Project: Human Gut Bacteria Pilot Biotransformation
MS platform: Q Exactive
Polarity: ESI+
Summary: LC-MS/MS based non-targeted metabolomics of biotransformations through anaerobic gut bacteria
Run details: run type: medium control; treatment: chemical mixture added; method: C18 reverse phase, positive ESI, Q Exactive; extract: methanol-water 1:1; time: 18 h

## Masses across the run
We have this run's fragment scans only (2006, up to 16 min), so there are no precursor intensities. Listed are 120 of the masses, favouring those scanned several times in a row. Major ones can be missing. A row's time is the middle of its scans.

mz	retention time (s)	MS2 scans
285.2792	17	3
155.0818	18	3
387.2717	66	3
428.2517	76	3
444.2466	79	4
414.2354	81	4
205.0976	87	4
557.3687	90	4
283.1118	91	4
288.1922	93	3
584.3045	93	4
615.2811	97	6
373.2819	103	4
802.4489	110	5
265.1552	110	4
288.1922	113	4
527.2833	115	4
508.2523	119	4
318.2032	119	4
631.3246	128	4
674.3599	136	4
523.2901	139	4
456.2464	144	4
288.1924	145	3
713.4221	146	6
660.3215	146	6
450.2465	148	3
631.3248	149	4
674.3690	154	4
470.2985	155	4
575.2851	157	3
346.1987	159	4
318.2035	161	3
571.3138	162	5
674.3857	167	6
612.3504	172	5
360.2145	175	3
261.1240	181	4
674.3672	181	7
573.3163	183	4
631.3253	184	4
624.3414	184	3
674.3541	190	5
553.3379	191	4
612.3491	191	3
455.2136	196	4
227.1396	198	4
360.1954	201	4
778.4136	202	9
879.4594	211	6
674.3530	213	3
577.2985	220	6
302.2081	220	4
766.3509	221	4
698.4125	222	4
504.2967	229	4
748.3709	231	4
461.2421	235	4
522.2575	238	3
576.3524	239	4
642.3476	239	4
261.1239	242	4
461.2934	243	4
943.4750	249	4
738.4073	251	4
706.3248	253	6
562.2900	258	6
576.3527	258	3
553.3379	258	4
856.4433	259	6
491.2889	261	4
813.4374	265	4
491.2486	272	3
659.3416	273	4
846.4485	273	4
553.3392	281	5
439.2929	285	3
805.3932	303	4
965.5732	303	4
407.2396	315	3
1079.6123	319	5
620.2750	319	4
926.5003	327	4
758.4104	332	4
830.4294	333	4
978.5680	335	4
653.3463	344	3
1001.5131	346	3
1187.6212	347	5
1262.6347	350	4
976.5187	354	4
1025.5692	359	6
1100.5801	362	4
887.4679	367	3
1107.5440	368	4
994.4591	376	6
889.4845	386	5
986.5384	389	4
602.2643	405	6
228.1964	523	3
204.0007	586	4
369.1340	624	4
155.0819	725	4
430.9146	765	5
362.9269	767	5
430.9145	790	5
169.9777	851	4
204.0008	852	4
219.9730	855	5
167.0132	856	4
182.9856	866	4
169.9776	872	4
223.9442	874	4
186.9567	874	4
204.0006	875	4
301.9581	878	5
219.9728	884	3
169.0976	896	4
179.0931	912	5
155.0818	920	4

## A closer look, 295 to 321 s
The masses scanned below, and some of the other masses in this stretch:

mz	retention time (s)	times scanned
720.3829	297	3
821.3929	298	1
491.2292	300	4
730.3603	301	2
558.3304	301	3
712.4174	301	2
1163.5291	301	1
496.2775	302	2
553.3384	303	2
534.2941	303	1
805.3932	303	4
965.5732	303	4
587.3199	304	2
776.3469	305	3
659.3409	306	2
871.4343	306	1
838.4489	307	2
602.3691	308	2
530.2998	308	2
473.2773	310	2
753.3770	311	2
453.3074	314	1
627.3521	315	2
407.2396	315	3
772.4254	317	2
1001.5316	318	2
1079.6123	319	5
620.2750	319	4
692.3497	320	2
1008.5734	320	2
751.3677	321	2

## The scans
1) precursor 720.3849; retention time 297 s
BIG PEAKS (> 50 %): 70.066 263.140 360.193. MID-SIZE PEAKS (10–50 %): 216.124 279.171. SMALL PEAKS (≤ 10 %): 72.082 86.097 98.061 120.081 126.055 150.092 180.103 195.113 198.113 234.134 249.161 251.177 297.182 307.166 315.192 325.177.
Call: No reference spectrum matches. No formula scored well. Fragments with one fitting formula: 126.055 C6H8NO2+, 120.081 C8H10N+, 98.061 C5H8NO+.

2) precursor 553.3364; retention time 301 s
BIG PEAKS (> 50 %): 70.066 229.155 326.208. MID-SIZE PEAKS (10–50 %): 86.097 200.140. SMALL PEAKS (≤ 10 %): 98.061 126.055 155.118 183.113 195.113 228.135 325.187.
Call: [M+H]+ of C26H44N6O7; a weak lead is CCC(C)C(NC(=O)C(N)CC(N)=O)C(=O)N1CCCC1C(=O)N1CCCC1C(=O)NC(CC(C)C)C(=O)O or something close to it. Likely class: Polypeptides. A better scan would help confirm this.
Peak formulas, by exact mass: 70.066 = C4H8N+ | 86.097 = C5H12N+ | 98.061 = C5H8NO+ | 126.055 = C6H8NO2+ | 155.118 = C8H15N2O+ | 183.113 = C9H15N2O2+ | 200.140 = C9H18N3O2+ | 228.135 = C10H18N3O3+ | 229.155 = C11H21N2O3+ | 326.208 = C16H28N3O4+

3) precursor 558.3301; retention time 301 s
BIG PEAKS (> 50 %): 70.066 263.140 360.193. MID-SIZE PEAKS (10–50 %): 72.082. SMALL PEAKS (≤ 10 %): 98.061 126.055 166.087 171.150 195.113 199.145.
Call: Likely CC(C)C(N)C(=O)NC(C(=O)N1CCCC1C(=O)N1CCCC1C(=O)NC(Cc1ccccc1)C(=O)O)C(C)C or a close isomer (C29H43N5O6, [M+H]+). Likely class: Polypeptides.
Peak formulas, by exact mass: 70.066 = C4H8N+ | 72.082 = C4H10N+ | 98.061 = C5H8NO+ | 126.055 = C6H8NO2+ | 171.150 = C9H19N2O+ | 195.113 = C10H15N2O2+ | 199.145 = C10H19N2O2+ | 263.140 = C14H19N2O3+ | 360.193 = C19H26N3O4+

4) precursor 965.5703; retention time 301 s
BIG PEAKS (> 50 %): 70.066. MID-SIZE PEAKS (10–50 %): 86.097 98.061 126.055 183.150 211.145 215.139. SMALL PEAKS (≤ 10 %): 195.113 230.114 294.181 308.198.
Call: Best ion formula, uncertain: C45H77N10O13+.
Peak formulas, by exact mass: 70.066 = C4H8N+ | 86.097 = C5H12N+ | 98.061 = C5H8NO+ | 126.055 = C6H8NO2+ | 183.150 = C10H19N2O+ | 195.113 = C10H15N2O2+ | 211.145 = C11H19N2O2+ | 215.139 = C10H19N2O3+ | 230.114 = C9H16N3O4+ | 308.198 = C16H26N3O3+
Candidates for C45H76N10O13 [M+H]+, with the chance of each: CCC(C)C(N)C(=O)N1CCCC1C(=O)N1CCCC1C(=O)NC(CC(C)C)C(=O)NC(C(=O)NC(CCC(N)=O)C(=O)NC(C(=O)N1CCCC1C(=O)NC(C(=O)O)C(C)C)C(C)O)C(C)O (0.12) | not listed (0.88)

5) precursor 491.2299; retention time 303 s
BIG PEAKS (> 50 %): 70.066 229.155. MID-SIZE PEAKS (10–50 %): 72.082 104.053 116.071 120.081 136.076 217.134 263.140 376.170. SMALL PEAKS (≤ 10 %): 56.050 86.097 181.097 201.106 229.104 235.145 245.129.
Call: Best ion formula, uncertain: C19H35N6O7S+. This spectrum alone may not be enough to confirm it.
Peak formulas, by exact mass: 56.050 = C3H6N+ | 70.066 = C4H8N+ | 72.082 = C4H10N+ | 86.097 = C5H12N+ | 104.053 = C4H10NS+ | 116.071 = C5H10NO2+ | 120.081 = C8H10N+ | 136.076 = C8H10NO+ | 181.097 = C9H13N2O2+ | 201.106 = C9H17N2OS+ | 217.134 = C13H17N2O+ | 229.104 = C6H17N2O7+ | 229.155 = C11H21N2O3+ | 235.145 = C13H19N2O2+ | 245.129 = C14H17N2O2+ | 263.140 = C14H19N2O3+ | 376.170 = C17H24N6O2S+•

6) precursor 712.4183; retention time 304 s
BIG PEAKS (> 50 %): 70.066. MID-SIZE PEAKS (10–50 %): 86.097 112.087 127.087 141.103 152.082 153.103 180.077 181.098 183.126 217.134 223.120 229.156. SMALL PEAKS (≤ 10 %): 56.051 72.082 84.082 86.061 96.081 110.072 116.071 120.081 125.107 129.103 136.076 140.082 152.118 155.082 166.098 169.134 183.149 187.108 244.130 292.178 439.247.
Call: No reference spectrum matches. No formula scored well. Fragments with one fitting formula: 155.082 C7H11N2O2+, 153.103 C8H13N2O+, 152.082 C7H10N3O+, 141.103 C7H13N2O+, 127.087 C6H11N2O+, 120.081 C8H10N+, 112.087 C5H10N3+, 96.081 C6H10N+, 86.097 C5H12N+, 86.061 C4H8NO+, 84.082 C5H10N+.

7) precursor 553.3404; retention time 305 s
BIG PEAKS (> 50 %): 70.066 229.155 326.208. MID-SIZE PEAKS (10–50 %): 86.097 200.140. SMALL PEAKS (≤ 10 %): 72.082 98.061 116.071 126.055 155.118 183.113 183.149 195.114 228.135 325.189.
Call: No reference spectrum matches. No formula scored well. Fragments with one fitting formula: 126.055 C6H8NO2+, 98.061 C5H8NO+, 86.097 C5H12N+. Possible markers: 86.097 (leucine or isoleucine immonium).

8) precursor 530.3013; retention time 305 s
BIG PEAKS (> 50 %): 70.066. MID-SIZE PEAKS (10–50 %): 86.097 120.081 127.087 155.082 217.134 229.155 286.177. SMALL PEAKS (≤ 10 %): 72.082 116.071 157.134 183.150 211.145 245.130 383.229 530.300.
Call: [M+H]+ of C27H39N5O6; a weak lead is CCC(C)C(NC(=O)C1CCCN1C(=O)CNC(=O)C1CCCN1C(=O)C(N)Cc1ccccc1)C(=O)O or something close to it. Likely class: Polypeptides.
Peak formulas, by exact mass: 70.066 = C4H8N+ | 72.082 = C4H10N+ | 86.097 = C5H12N+ | 116.071 = C5H10NO2+ | 120.081 = C8H10N+ | 127.087 = C6H11N2O+ | 155.082 = C7H11N2O2+ | 157.134 = C8H17N2O+ | 183.150 = C10H19N2O+ | 217.134 = C13H17N2O+ | 229.155 = C11H21N2O3+ | 245.130 = C14H17N2O2+ | 286.177 = C13H24N3O4+ | 383.229 = C18H31N4O5+ | 530.300 = C27H40N5O6+ precursor
Candidates for C27H39N5O6 [M+H]+, with the chance of each: CCC(C)C(NC(=O)C1CCCN1C(=O)CNC(=O)C1CCCN1C(=O)C(N)Cc1ccccc1)C(=O)O (0.40) | CC(C)CC(NC(=O)C1CCCN1C(=O)CNC(=O)C1CCCN1C(=O)C(N)Cc1ccccc1)C(=O)O (in silico) (0.04) | not listed (0.56)

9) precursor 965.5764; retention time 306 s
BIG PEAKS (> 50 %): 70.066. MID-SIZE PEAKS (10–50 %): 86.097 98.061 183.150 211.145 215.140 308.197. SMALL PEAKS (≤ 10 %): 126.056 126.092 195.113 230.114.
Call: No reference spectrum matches. No formula scored well. Fragments with one fitting formula: 126.056 C6H8NO2+, 98.061 C5H8NO+, 86.097 C5H12N+. Possible markers: 86.097 (leucine or isoleucine immonium).

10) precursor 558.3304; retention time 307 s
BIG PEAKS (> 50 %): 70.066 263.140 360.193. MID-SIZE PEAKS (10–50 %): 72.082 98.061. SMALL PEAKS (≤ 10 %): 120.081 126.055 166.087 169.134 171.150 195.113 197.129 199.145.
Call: Likely CC(C)C(N)C(=O)NC(C(=O)N1CCCC1C(=O)N1CCCC1C(=O)NC(Cc1ccccc1)C(=O)O)C(C)C or a close isomer (C29H43N5O6, [M+H]+). Likely class: Polypeptides.
Peak formulas, by exact mass: 70.066 = C4H8N+ | 72.082 = C4H10N+ | 98.061 = C5H8NO+ | 126.055 = C6H8NO2+ | 169.134 = C9H17N2O+ | 171.150 = C9H19N2O+ | 195.113 = C10H15N2O2+ | 199.145 = C10H19N2O2+ | 263.140 = C14H19N2O3+ | 360.193 = C19H26N3O4+

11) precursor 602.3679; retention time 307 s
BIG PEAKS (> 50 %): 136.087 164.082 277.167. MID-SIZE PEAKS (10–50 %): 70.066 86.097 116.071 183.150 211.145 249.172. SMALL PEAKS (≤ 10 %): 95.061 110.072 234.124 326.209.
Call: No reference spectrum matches. No formula scored well. Fragments with one fitting formula: 136.087 C7H10N3+, 116.071 C5H10NO2+, 95.061 C5H7N2+, 86.097 C5H12N+.

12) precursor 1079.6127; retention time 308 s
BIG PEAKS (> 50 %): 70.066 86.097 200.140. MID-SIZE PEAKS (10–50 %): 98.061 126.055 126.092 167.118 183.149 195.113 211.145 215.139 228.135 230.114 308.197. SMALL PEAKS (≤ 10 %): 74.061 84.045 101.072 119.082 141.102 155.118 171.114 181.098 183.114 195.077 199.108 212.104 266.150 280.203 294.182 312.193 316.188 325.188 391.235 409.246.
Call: [M+H]+ of C49H82N12O15; a weak lead is CCC(C)C(NC(=O)C(N)CC(N)=O)C(=O)N1CCCC1C(=O)N1CCCC1C(=O)NC(CC(C)C)C(=O)NC(C(=O)NC(CCC(N)=O)C(=O)NC(C(=O)N1CCCC1C(=O)NC(C(=O)O)C(C)C)C(C)O)C(C)O or something close to it.
Peak formulas, by exact mass: 70.066 = C4H8N+ | 84.045 = C4H6NO+ | 86.097 = C5H12N+ | 98.061 = C5H8NO+ | 101.072 = C4H9N2O+ | 126.055 = C6H8NO2+ | 126.092 = C7H12NO+ | 155.118 = C8H15N2O+ | 167.118 = C9H15N2O+ | 183.114 = C9H15N2O2+ | 183.149 = C10H19N2O+ | 195.113 = C10H15N2O2+ | 200.140 = C9H18N3O2+ | 211.145 = C11H19N2O2+ | 212.104 = C9H14N3O3+ | 215.139 = C10H19N2O3+ | 228.135 = C10H18N3O3+ | 230.114 = C9H16N3O4+ | 266.150 = C13H20N3O3+ | 280.203 = C15H26N3O2+ | 294.182 = C15H24N3O3+ | 308.197 = C16H26N3O3+ | 312.193 = C15H26N3O4+
Candidates for C49H82N12O15 [M+H]+, with the chance of each: CCC(C)C(NC(=O)C(N)CC(N)=O)C(=O)N1CCCC1C(=O)N1CCCC1C(=O)NC(CC(C)C)C(=O)NC(C(=O)NC(CCC(N)=O)C(=O)NC(C(=O)N1CCCC1C(=O)NC(C(=O)O)C(C)C)C(C)O)C(C)O (0.25) | not listed (0.75)

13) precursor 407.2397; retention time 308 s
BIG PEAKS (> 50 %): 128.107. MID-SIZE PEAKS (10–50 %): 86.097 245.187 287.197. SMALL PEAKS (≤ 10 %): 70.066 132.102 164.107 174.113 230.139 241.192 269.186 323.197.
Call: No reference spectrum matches. Ranked ion formulas (unconfirmed): C18H35N2O8+, score 0.71. If C18H35N2O8+: peaks explained: 323.197 C17H27N2O4+, 287.197 C14H27N2O4+, 245.187 C12H25N2O3+, 241.192 C13H25N2O2+, 230.139 C11H20NO4+, 174.113 C8H16NO3+, 164.107 C10H14NO+, 128.107 C7H14NO+, 86.097 C5H12N+. Losses from the precursor: C6H10O5 to 245.187.

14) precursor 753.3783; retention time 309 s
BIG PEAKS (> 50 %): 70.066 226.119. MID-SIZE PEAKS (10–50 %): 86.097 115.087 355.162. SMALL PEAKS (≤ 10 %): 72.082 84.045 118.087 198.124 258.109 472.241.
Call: Likely formula C33H52N8O12 ([M+H]+, ion C33H53N8O12+). Likely class: Polypeptides.
Peak formulas, by exact mass: 70.066 = C4H8N+ | 72.082 = C4H10N+ | 86.097 = C5H12N+ | 115.087 = C5H11N2O+ | 118.087 = C5H12NO2+ | 198.124 = C9H16N3O2+ | 226.119 = C10H16N3O3+
Candidates for C33H52N8O12 [M+H]+, with the chance of each: CC(C)CC(NC(=O)CNC(=O)C1CCC(=O)N1)C(=O)N1CCCC1C(=O)NC(CCC(N)=O)C(=O)NC(CCC(=O)O)C(=O)NC(C(=O)O)C(C)C (in silico) (0.06) | CCC(C)C(NC(=O)CNC(=O)C1CCC(=O)N1)C(=O)N1CCCC1C(=O)NC(CCC(N)=O)C(=O)NC(CCC(=O)O)C(=O)NC(C(=O)O)C(C)C (in silico) (0.04) | not listed (0.90)

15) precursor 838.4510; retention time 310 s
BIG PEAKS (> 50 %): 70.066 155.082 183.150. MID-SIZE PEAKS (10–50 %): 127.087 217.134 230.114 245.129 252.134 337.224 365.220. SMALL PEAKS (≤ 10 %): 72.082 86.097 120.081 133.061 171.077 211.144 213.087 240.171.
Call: [M+H]+ of C41H59N9O10; a weak lead is CCC(C)C(NC(=O)C1CCCN1C(=O)CNC(=O)C1CCCN1C(=O)C(Cc1ccccc1)NC(=O)C1CCCN1)C(=O)N1CCCC1C(=O)NC(CC(N)=O)C(=O)O or something close to it. Likely class: Peptidomimetics.
Peak formulas, by exact mass: 70.066 = C4H8N+ | 72.082 = C4H10N+ | 86.097 = C5H12N+ | 120.081 = C8H10N+ | 127.087 = C6H11N2O+ | 155.082 = C7H11N2O2+ | 171.077 = C7H11N2O3+ | 183.150 = C10H19N2O+ | 213.087 = C9H13N2O4+ | 217.134 = C13H17N2O+ | 230.114 = C9H16N3O4+ | 240.171 = C12H22N3O2+ | 245.129 = C14H17N2O2+ | 252.134 = C12H18N3O3+
Candidates for C41H59N9O10 [M+H]+, with the chance of each: CCC(C)C(NC(=O)C1CCCN1C(=O)CNC(=O)C1CCCN1C(=O)C(Cc1ccccc1)NC(=O)C1CCCN1)C(=O)N1CCCC1C(=O)NC(CC(N)=O)C(=O)O (0.42) | CC(C)CC(NC(=O)C1CCCN1C(=O)CNC(=O)C1CCCN1C(=O)C(Cc1ccccc1)NC(=O)C1CCCN1)C(=O)N1CCCC1C(=O)NC(CC(N)=O)C(=O)O (in silico) (0.03) | not listed (0.55)

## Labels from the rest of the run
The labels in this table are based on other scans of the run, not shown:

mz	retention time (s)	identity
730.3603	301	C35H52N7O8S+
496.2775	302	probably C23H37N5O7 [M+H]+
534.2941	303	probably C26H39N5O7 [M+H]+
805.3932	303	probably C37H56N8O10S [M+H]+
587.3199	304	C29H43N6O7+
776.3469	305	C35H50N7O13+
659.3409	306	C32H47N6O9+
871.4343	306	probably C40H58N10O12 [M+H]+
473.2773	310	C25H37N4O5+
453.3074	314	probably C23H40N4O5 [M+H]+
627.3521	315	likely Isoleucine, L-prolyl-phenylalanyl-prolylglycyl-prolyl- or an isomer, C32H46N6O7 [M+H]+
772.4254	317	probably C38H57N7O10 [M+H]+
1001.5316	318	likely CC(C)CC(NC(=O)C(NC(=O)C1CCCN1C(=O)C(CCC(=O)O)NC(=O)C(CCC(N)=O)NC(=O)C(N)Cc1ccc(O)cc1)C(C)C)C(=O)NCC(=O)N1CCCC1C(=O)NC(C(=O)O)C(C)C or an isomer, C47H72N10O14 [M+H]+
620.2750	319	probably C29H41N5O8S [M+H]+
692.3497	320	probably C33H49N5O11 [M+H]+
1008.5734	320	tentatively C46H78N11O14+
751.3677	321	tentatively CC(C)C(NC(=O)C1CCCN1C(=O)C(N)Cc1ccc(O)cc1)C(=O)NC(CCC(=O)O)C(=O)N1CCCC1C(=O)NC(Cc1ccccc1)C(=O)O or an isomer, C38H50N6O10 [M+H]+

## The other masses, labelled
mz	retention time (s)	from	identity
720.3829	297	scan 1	unknown
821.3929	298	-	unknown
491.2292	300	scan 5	tentatively C19H35N6O7S+
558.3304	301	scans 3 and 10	likely CC(C)C(N)C(=O)NC(C(=O)N1CCCC1C(=O)N1CCCC1C(=O)NC(Cc1ccccc1)C(=O)O)C(C)C or an isomer, C29H43N5O6 [M+H]+
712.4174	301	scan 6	unknown
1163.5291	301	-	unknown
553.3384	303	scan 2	tentatively CCC(C)C(NC(=O)C(N)CC(N)=O)C(=O)N1CCCC1C(=O)N1CCCC1C(=O)NC(CC(C)C)C(=O)O or an isomer, C26H44N6O7 [M+H]+
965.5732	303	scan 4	tentatively C45H77N10O13+
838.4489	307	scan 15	tentatively CCC(C)C(NC(=O)C1CCCN1C(=O)CNC(=O)C1CCCN1C(=O)C(Cc1ccccc1)NC(=O)C1CCCN1)C(=O)N1CCCC1C(=O)NC(CC(N)=O)C(=O)O or an isomer, C41H59N9O10 [M+H]+
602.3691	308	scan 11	unknown
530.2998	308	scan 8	tentatively CCC(C)C(NC(=O)C1CCCN1C(=O)CNC(=O)C1CCCN1C(=O)C(N)Cc1ccccc1)C(=O)O or an isomer, C27H39N5O6 [M+H]+
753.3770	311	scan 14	probably C33H52N8O12 [M+H]+
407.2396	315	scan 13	unknown
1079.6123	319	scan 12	tentatively CCC(C)C(NC(=O)C(N)CC(N)=O)C(=O)N1CCCC1C(=O)N1CCCC1C(=O)NC(CC(C)C)C(=O)NC(C(=O)NC(CCC(N)=O)C(=O)NC(C(=O)N1CCCC1C(=O)NC(C(=O)O)C(C)C)C(C)O)C(C)O or an isomer, C49H82N12O15 [M+H]+